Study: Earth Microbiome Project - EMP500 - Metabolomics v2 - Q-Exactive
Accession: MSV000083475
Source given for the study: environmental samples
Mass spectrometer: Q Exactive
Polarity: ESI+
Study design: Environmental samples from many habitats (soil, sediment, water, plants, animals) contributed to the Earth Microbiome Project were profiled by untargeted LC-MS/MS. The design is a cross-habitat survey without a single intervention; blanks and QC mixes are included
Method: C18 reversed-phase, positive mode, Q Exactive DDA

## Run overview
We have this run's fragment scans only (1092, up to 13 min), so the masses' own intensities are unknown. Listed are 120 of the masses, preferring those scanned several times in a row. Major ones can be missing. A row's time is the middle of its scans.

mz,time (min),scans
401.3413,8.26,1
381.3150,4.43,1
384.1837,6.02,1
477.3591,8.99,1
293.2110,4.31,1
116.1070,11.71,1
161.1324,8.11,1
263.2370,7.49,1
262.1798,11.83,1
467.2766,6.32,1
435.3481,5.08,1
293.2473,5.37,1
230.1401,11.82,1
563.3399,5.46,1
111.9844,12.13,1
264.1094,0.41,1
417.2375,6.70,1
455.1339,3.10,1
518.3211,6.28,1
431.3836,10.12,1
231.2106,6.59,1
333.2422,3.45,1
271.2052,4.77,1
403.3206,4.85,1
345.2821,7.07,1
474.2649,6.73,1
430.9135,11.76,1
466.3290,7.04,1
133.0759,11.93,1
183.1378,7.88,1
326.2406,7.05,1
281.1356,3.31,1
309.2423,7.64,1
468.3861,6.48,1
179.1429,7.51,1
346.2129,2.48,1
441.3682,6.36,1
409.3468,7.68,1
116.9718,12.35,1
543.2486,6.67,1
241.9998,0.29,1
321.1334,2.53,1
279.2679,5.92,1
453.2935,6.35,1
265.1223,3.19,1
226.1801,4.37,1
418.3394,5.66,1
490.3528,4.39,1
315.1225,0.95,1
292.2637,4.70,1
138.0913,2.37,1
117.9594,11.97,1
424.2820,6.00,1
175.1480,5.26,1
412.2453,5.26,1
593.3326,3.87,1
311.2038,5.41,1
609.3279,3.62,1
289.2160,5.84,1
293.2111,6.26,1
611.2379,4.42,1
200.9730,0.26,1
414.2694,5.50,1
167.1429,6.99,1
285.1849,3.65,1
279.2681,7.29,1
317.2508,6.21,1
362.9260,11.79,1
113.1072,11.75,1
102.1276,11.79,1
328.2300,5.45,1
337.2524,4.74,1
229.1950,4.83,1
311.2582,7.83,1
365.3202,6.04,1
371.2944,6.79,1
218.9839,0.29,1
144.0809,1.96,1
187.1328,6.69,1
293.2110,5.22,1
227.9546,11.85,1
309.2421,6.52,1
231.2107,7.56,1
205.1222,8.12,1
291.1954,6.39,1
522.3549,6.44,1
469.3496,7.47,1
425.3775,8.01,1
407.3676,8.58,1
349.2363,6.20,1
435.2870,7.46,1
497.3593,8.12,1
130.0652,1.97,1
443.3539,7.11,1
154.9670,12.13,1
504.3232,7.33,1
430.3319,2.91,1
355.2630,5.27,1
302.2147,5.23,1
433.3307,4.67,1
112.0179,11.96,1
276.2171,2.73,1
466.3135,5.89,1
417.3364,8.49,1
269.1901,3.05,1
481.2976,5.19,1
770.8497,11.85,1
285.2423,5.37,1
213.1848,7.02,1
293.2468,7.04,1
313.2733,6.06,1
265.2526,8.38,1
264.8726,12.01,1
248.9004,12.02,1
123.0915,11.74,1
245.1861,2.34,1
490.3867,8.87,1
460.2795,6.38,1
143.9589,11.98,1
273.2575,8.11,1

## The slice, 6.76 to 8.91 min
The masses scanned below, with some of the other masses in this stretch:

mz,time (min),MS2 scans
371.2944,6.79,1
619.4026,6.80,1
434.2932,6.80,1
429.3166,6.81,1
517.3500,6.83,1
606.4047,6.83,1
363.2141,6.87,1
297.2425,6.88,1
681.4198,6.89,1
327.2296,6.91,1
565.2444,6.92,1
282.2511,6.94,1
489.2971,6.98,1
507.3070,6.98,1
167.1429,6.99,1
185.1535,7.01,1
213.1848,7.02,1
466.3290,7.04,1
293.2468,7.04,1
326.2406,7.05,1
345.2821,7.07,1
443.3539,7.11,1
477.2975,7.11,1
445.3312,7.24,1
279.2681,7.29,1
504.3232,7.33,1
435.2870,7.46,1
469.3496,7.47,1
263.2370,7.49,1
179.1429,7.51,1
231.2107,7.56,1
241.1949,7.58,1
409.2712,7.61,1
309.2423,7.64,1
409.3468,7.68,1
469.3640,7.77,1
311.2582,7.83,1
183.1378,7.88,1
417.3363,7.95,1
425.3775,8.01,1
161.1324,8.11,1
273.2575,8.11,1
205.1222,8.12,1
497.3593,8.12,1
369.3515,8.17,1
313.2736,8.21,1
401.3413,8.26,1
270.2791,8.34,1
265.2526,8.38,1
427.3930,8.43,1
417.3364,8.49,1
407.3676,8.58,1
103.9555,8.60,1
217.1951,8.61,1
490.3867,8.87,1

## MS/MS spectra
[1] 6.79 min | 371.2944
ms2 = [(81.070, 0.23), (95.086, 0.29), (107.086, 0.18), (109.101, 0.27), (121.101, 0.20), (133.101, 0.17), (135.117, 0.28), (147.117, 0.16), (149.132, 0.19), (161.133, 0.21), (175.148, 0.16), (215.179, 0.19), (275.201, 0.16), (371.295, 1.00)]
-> Likely Methyl Deoxycholate, COC(=O)CCC(C)C1CCC2C3CCC4CC(O)CCC4(C)C3CC(O)C12C or a close isomer (C25H42O4, [M+H-2H2O]+). Likely class: Steroids and steroid derivatives.
Ranked candidates:
  Methyl Deoxycholate, COC(=O)CCC(C)C1CCC2C3CCC4CC(O)CCC4(C)C3CC(O)C12C as [M+H-2H2O]+: 48%
  COC(=O)CCC(C)C1CCC2C3C(O)CC4CC(O)CCC4(C)C3CCC12C as [M+H-2H2O]+: 6%
  COC(=O)CCC(C)C1CCC2C3CCC4C=CCCC4(C)C3CC(O)C12C as [M+H-H2O]+: 5%
  COC(=O)CCC(C)C1CCC2C3CCC4CC(O)CCC4(C)C3C(O)CC12C as [M+H-2H2O]+: 5%
  CC(CCC(=O)O)C1(C)CCC2C3C(O)CC4CC(O)CCC4(C)C3CCC21C as [M+H-2H2O]+: 3%
  other: 33%
Assigned peaks:
  m/z 81.070 C6H9+
  m/z 95.086 C7H11+
  m/z 107.086 C8H11+
  m/z 109.101 C8H13+
  m/z 133.101 C10H13+
  m/z 147.117 C11H15+
  m/z 149.132 C11H17+
  m/z 161.133 C12H17+
  m/z 175.148 C13H19+ (loss of C12H20O2)
  m/z 215.179 C16H23+ (loss of C9H16O2)
  m/z 275.201 C18H27O2+ (loss of C7H12)
  m/z 371.295 precursor

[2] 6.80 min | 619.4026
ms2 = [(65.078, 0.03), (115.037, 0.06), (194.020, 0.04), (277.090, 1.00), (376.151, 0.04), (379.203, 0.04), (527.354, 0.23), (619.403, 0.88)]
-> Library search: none. Tentative formulas, best first: C36H59O6S+ 0.63. The first would be C36H58O6S as [M+H]+. Under C36H59O6S+: peaks explained: 527.354 C33H51O3S+, 277.090 C15H17O3S+.

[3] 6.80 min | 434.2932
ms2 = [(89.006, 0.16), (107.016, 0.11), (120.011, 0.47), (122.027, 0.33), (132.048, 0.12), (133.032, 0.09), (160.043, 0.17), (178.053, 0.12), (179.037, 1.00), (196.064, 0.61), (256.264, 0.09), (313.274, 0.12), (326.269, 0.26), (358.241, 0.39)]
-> Tentatively CCCCCCCCCCCCCCCC(=O)NC(CSCC(O)CO)C(=O)O or a related isomer (C22H43NO5S, [M+H]+). Likely class: Carboxylic acids and derivatives.
Assigned peaks:
  m/z 89.006 C3H5OS+
  m/z 107.016 C3H7O2S+
  m/z 120.011 C3H6NO2S+
  m/z 122.027 C3H8NO2S+
  m/z 132.048 C5H10NOS+
  m/z 133.032 C5H9O2S+
  m/z 160.043 C6H10NO2S+
  m/z 178.053 C6H12NO3S+
  m/z 179.037 C6H11O4S+
  m/z 196.064 C6H14NO4S+
  m/z 256.264 C16H34NO+ (loss of C6H10O4S)
  m/z 313.274 C19H37O3+ (loss of C3H7NO2S)
  m/z 326.269 C19H36NO3+ (loss of C3H8O2S)
  m/z 358.241 C19H36NO3S+ (loss of C3H8O2)

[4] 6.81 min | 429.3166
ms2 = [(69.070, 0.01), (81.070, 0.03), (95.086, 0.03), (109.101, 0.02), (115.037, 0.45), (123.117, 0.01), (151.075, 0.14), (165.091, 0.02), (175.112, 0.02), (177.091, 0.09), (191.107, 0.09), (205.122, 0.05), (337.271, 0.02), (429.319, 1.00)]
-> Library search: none. No formula scored well. Small ions: 151.075 C9H11O2+, 95.086 C7H11+, 81.070 C6H9+.

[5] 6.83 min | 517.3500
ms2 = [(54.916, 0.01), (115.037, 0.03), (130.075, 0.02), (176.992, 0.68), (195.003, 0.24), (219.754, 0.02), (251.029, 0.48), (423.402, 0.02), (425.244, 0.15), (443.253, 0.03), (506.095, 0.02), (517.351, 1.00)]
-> Best ion formula, uncertain: C29H50NaO6+. Another ion of the same compound would help confirm this.

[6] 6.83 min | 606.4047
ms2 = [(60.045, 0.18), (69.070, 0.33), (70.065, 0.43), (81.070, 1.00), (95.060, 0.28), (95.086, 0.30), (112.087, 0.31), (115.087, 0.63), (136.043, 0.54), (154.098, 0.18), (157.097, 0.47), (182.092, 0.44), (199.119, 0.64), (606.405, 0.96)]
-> Likely formula C32H55N5O4S ([M+H]+, ion C32H56N5O4S+).
Ranked candidates for C32H55N5O4S [M+H]+:
  COC(=O)C(CSCC=C(C)CCC=C(C)CCC=C(C)CCC=C(C)C)NC(=O)C(CCCN=C(N)N)NC(C)=O (in silico): 16%
  other: 84%
Assigned peaks:
  m/z 60.045 C2H6NO+
  m/z 69.070 C5H9+
  m/z 70.065 C4H8N+
  m/z 81.070 C6H9+
  m/z 95.060 C5H7N2+
  m/z 95.086 C7H11+
  m/z 112.087 C5H10N3+
  m/z 115.087 C5H11N2O+
  m/z 136.043 C4H10NO2S+
  m/z 154.098 C7H12N3O+
  m/z 157.097 C7H13N2O2+
  m/z 182.092 C8H12N3O2+
  m/z 199.119 C8H15N4O2+
  m/z 606.405 precursor

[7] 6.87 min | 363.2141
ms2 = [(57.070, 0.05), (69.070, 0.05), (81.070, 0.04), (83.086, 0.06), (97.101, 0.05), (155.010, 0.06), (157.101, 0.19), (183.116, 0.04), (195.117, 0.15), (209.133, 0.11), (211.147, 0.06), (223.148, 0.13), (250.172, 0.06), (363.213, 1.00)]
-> Likely formula C19H32O5 ([M+Na]+, ion C19H32NaO5+). Another ion of the same compound would help confirm this.
Assigned peaks:
  m/z 57.070 C4H9+
  m/z 69.070 C5H9+
  m/z 81.070 C6H9+
  m/z 83.086 C6H11+
  m/z 97.101 C7H13+
  m/z 157.101 C12H13+
  m/z 183.116 C14H15+
  m/z 195.117 C15H15+
  m/z 209.133 C16H17+
  m/z 211.147 C16H19+
  m/z 223.148 C17H19+
  m/z 363.213 precursor

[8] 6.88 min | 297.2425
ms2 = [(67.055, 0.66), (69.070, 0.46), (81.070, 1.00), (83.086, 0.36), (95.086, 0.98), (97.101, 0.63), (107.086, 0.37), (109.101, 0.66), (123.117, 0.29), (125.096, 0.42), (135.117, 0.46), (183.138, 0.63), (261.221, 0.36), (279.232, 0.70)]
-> Tentatively the lipid FA 18:1;O2 (C18H34O4, [M+H-H2O]+).
Assigned peaks:
  m/z 67.055 C5H7+
  m/z 69.070 C5H9+
  m/z 81.070 C6H9+
  m/z 83.086 C6H11+
  m/z 95.086 C7H11+
  m/z 97.101 C7H13+
  m/z 107.086 C8H11+ (loss of C10H22O3)
  m/z 109.101 C8H13+ (loss of C10H20O3)
  m/z 123.117 C9H15+ (loss of C9H18O3)
  m/z 125.096 C8H13O+ (loss of C10H20O2)
  m/z 183.138 C11H19O2+ (loss of C7H14O)
  m/z 261.221 C18H29O+ (loss of 2 H2O)
  m/z 279.232 C18H31O2+ (loss of H2O)

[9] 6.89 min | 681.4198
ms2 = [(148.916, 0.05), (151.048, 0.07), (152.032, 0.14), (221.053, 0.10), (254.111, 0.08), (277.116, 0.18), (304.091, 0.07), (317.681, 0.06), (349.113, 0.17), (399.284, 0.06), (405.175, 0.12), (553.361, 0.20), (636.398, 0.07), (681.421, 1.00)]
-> Likely formula C36H58N4O7 ([M+Na]+, ion C36H58N4NaO7+). This scan alone may not settle the call.
Ranked candidates for C36H58N4O7 [M+Na]+:
  Fusaristatin A, C=C1NC(=O)C(C)C(CCC(C)C(=O)C=CC(C)=CCCC(C)CCCCCC)OC(=O)C(CCC(N)=O)NC(=O)C(C)CNC1=O: 41%
  other: 59%
Assigned peaks:
  m/z 151.048 C5H8N2NaO2+
  m/z 152.032 C5H7NNaO3+
  m/z 221.053 C8H10N2NaO4+
  m/z 254.111 C9H17N3NaO4+
  m/z 277.116 C12H18N2NaO4+
  m/z 304.091 C12H15N3NaO5+
  m/z 349.113 C13H18N4NaO6+
  m/z 399.284 C19H40N2NaO5+
  m/z 405.175 C17H26N4NaO6+
  m/z 636.398 C35H55N3NaO6+ (loss of CH3NO)
  m/z 681.421 precursor

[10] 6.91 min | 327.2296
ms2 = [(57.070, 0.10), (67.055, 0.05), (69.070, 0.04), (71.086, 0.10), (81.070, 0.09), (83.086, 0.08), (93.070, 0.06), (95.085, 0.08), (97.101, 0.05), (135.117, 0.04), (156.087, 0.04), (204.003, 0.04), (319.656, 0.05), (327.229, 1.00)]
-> Best ion formula, uncertain: C20H32NaO2+. Another ion of the same compound would help confirm this.
Assigned peaks:
  m/z 57.070 C4H9+
  m/z 67.055 C5H7+
  m/z 69.070 C5H9+
  m/z 71.086 C5H11+
  m/z 81.070 C6H9+
  m/z 83.086 C6H11+
  m/z 93.070 C7H9+
  m/z 95.085 C7H11+
  m/z 97.101 C7H13+
  m/z 327.229 precursor

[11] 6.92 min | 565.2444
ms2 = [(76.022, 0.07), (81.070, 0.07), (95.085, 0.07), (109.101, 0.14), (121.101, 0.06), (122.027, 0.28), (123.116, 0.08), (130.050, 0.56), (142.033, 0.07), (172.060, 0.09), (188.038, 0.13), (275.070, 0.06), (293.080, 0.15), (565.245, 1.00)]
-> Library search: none. No formula scored well. Small ions: 130.050 C5H8NO3+, 123.116 C9H15+, 109.101 C8H13+, 95.085 C7H11+, 81.070 C6H9+.

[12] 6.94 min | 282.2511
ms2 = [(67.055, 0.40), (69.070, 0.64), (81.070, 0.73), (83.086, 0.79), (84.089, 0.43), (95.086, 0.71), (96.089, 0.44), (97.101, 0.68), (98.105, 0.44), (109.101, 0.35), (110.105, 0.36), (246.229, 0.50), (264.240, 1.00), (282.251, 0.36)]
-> Best ion formula, uncertain: C18H33O2+. What was isolated is the M+1 isotope of that ion.

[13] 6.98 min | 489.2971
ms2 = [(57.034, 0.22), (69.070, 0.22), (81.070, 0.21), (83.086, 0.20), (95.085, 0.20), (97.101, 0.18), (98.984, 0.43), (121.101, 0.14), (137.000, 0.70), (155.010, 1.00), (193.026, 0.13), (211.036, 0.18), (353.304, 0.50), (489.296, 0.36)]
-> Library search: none. Tentative formulas, best first: C25H46O7P+ 0.50. Small ions: 97.101 C7H13+, 95.085 C7H11+, 83.086 C6H11+, 81.070 C6H9+, 69.070 C5H9+, 57.034 C3H5O+.

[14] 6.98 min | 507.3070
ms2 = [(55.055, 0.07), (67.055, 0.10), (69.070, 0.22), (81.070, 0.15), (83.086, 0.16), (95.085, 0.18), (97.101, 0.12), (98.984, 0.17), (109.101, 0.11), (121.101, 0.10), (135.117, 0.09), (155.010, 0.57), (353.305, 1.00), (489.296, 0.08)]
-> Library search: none. Tentative formulas, best first: C25H48O8P+ 0.54. The first would be C25H47O8P as [M+H]+. Under C25H48O8P+: fragment formulas: 489.296 C25H46O7P+, 353.305 C22H41O3+, 155.010 C3H8O5P+, 109.101 C8H13+, 98.984 H4O4P+, 97.101 C7H13+, 95.085 C7H11+, 83.086 C6H11+, 81.070 C6H9+, 69.070 C5H9+, 67.055 C5H7+, 55.055 C4H7+.

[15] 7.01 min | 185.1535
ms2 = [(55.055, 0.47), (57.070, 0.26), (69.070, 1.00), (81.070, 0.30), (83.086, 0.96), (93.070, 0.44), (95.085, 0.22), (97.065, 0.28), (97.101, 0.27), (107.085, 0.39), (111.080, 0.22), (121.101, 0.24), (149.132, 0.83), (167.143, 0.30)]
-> Likely delta-Undecalactone, CCCCCCC1CCCC(=O)O1 or a close isomer (C11H20O2, [M+H]+).
Ranked candidates:
  delta-Undecalactone, CCCCCCC1CCCC(=O)O1 as [M+H]+: 25%
  11-hydroxyundecanoic acid, O=C(O)CCCCCCCCCCO as [M+H-H2O]+: 6%
  CCCCCCC1(C)CCC(=O)O1 as [M+H]+: 4%
  other: 65%
Assigned peaks:
  m/z 55.055 C4H7+ (loss of C7H14O2)
  m/z 57.070 C4H9+ (loss of C7H12O2)
  m/z 69.070 C5H9+ (loss of C6H12O2)
  m/z 81.070 C6H9+ (loss of C5H12O2)
  m/z 83.086 C6H11+ (loss of C5H10O2)
  m/z 93.070 C7H9+
  m/z 95.085 C7H11+ (loss of C4H10O2)
  m/z 97.065 C6H9O+ (loss of C5H12O)
  m/z 97.101 C7H13+ (loss of C4H8O2)
  m/z 107.085 C8H11+
  m/z 111.080 C7H11O+ (loss of C4H10O)
  m/z 149.132 C11H17+ (loss of 2 H2O)
  m/z 167.143 C11H19O+ (loss of H2O)

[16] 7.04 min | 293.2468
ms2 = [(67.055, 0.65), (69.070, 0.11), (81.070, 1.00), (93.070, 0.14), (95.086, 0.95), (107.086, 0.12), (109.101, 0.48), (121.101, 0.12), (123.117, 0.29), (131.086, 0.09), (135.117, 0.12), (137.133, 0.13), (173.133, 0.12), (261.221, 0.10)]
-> Tentatively the lipid FA 18:3 methyl ester (C19H32O2, [M+H]+).
Assigned peaks:
  m/z 67.055 C5H7+
  m/z 69.070 C5H9+
  m/z 81.070 C6H9+
  m/z 93.070 C7H9+
  m/z 95.086 C7H11+ (loss of C12H22O2)
  m/z 107.086 C8H11+ (loss of C11H22O2)
  m/z 109.101 C8H13+ (loss of C11H20O2)
  m/z 123.117 C9H15+ (loss of C10H18O2)
  m/z 131.086 C10H11+
  m/z 137.133 C10H17+ (loss of C9H16O2)
  m/z 261.221 C18H29O+ (loss of CH4O)

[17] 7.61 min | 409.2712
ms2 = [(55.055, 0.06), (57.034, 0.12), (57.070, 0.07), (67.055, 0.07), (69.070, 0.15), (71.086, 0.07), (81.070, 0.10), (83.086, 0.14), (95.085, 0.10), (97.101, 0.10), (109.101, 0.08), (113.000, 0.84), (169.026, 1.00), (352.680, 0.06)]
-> Likely formula C20H41O6P ([M+H]+, ion C20H42O6P+).
Ranked candidates for C20H41O6P [M+H]+:
  CCCCCCCCCCCCCCCC1OCC(COP(=O)(O)OC)O1 (in silico): 19%
  other: 81%
Assigned peaks:
  m/z 55.055 C4H7+
  m/z 57.034 C3H5O+
  m/z 57.070 C4H9+
  m/z 67.055 C5H7+
  m/z 69.070 C5H9+
  m/z 71.086 C5H11+
  m/z 81.070 C6H9+
  m/z 83.086 C6H11+
  m/z 95.085 C7H11+
  m/z 97.101 C7H13+
  m/z 109.101 C8H13+
  m/z 113.000 CH6O4P+
  m/z 169.026 C4H10O5P+

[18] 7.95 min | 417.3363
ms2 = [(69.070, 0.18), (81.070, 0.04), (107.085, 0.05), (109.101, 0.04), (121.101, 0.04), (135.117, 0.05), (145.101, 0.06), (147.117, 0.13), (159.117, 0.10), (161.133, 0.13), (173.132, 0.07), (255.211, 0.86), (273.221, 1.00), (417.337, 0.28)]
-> Putatively Tigogenin (C27H44O3, [M+H]+): CC1CCC2(OC1)OC1CC3C4CCC5CC(O)CCC5(C)C4CCC3(C)C1C2C. Class: Lipids and lipid-like molecules / Prenol lipids.
Assigned peaks:
  m/z 69.070 C5H9+
  m/z 81.070 C6H9+
  m/z 109.101 C8H13+
  m/z 145.101 C11H13+
  m/z 147.117 C11H15+
  m/z 159.117 C12H15+
  m/z 161.133 C12H17+
  m/z 173.132 C13H17+
  m/z 255.211 C19H27+ (loss of C8H18O3)
  m/z 273.221 C19H29O+ (loss of C8H16O2)
  m/z 417.337 precursor

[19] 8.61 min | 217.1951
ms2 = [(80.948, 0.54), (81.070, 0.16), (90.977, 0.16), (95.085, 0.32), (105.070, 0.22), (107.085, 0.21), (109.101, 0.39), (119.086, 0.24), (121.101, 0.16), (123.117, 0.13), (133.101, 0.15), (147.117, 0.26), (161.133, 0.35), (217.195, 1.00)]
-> The ion is C16H25+.
Assigned peaks:
  m/z 81.070 C6H9+ (loss of C10H16)
  m/z 95.085 C7H11+ (loss of C9H14)
  m/z 105.070 C8H9+ (loss of C8H16)
  m/z 107.085 C8H11+ (loss of C8H14)
  m/z 109.101 C8H13+ (loss of C8H12)
  m/z 119.086 C9H11+ (loss of C7H14)
  m/z 123.117 C9H15+ (loss of C7H10)
  m/z 133.101 C10H13+ (loss of C6H12)
  m/z 147.117 C11H15+ (loss of C5H10)
  m/z 161.133 C12H17+ (loss of C4H8)
  m/z 217.195 precursor

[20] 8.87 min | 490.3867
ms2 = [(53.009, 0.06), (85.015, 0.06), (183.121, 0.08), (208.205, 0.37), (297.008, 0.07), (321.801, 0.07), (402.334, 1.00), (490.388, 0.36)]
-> Best ion formula, uncertain: C28H53NNaO4+. Another ion of the same compound would help confirm this.
Assigned peaks:
  m/z 208.205 C14H26N+
  m/z 402.334 C24H45NNaO2+ (loss of C4H8O2)
  m/z 490.388 precursor

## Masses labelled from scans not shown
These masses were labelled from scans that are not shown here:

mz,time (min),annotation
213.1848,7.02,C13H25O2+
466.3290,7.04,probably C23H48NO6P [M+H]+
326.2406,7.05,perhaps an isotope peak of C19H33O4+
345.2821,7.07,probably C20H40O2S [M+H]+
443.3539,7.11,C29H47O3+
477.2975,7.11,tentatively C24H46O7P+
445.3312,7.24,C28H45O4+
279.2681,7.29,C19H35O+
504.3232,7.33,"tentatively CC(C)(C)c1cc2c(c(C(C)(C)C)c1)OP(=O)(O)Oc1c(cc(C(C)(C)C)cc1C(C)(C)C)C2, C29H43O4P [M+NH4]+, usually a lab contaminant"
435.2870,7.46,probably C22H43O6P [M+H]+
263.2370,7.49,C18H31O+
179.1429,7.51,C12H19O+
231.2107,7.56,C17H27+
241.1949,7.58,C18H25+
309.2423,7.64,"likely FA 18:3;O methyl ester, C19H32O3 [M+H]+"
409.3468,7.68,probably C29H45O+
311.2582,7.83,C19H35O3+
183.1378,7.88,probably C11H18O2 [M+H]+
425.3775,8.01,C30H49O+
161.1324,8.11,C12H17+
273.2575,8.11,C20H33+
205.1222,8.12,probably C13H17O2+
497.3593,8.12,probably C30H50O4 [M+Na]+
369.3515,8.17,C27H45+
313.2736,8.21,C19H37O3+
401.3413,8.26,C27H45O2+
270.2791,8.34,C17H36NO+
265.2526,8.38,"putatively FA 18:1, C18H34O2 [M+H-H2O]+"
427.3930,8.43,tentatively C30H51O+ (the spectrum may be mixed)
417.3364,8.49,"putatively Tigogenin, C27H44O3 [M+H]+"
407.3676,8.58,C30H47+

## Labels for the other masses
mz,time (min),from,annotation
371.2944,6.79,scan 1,"likely Methyl Deoxycholate or an isomer, C25H42O4 [M+H-2H2O]+"
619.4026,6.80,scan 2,unknown
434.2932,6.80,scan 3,"tentatively CCCCCCCCCCCCCCCC(=O)NC(CSCC(O)CO)C(=O)O or an isomer, C22H43NO5S [M+H]+"
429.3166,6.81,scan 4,unknown
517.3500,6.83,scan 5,tentatively C29H50NaO6+
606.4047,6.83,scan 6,probably C32H55N5O4S [M+H]+
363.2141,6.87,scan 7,probably C19H32O5 [M+Na]+
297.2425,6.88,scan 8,"tentatively FA 18:1;O2, C18H34O4 [M+H-H2O]+"
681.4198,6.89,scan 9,probably C36H58N4O7 [M+Na]+
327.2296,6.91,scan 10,tentatively C20H32NaO2+
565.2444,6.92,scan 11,unknown
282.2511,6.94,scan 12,perhaps an isotope peak of C18H33O2+
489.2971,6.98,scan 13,unknown
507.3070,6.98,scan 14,unknown
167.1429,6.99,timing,probably [M+H-H2O]+ of the molecule that gives 185.1535 (likely delta-Undecalactone or an isomer)
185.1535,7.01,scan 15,"likely delta-Undecalactone or an isomer, C11H20O2 [M+H]+"
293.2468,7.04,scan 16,"tentatively FA 18:3 methyl ester, C19H32O2 [M+H]+"
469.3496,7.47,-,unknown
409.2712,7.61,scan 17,probably C20H41O6P [M+H]+
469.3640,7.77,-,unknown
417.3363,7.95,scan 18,"putatively Tigogenin, C27H44O3 [M+H]+"
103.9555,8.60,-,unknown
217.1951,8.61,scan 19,C16H25+
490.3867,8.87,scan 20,tentatively C28H53NNaO4+

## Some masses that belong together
- At 7.01 min, 2 masses probably come from one molecule, likely delta-Undecalactone or an isomer (C11H20O2): 185.1535 [M+H]+ and 167.1429 [M+H-H2O]+.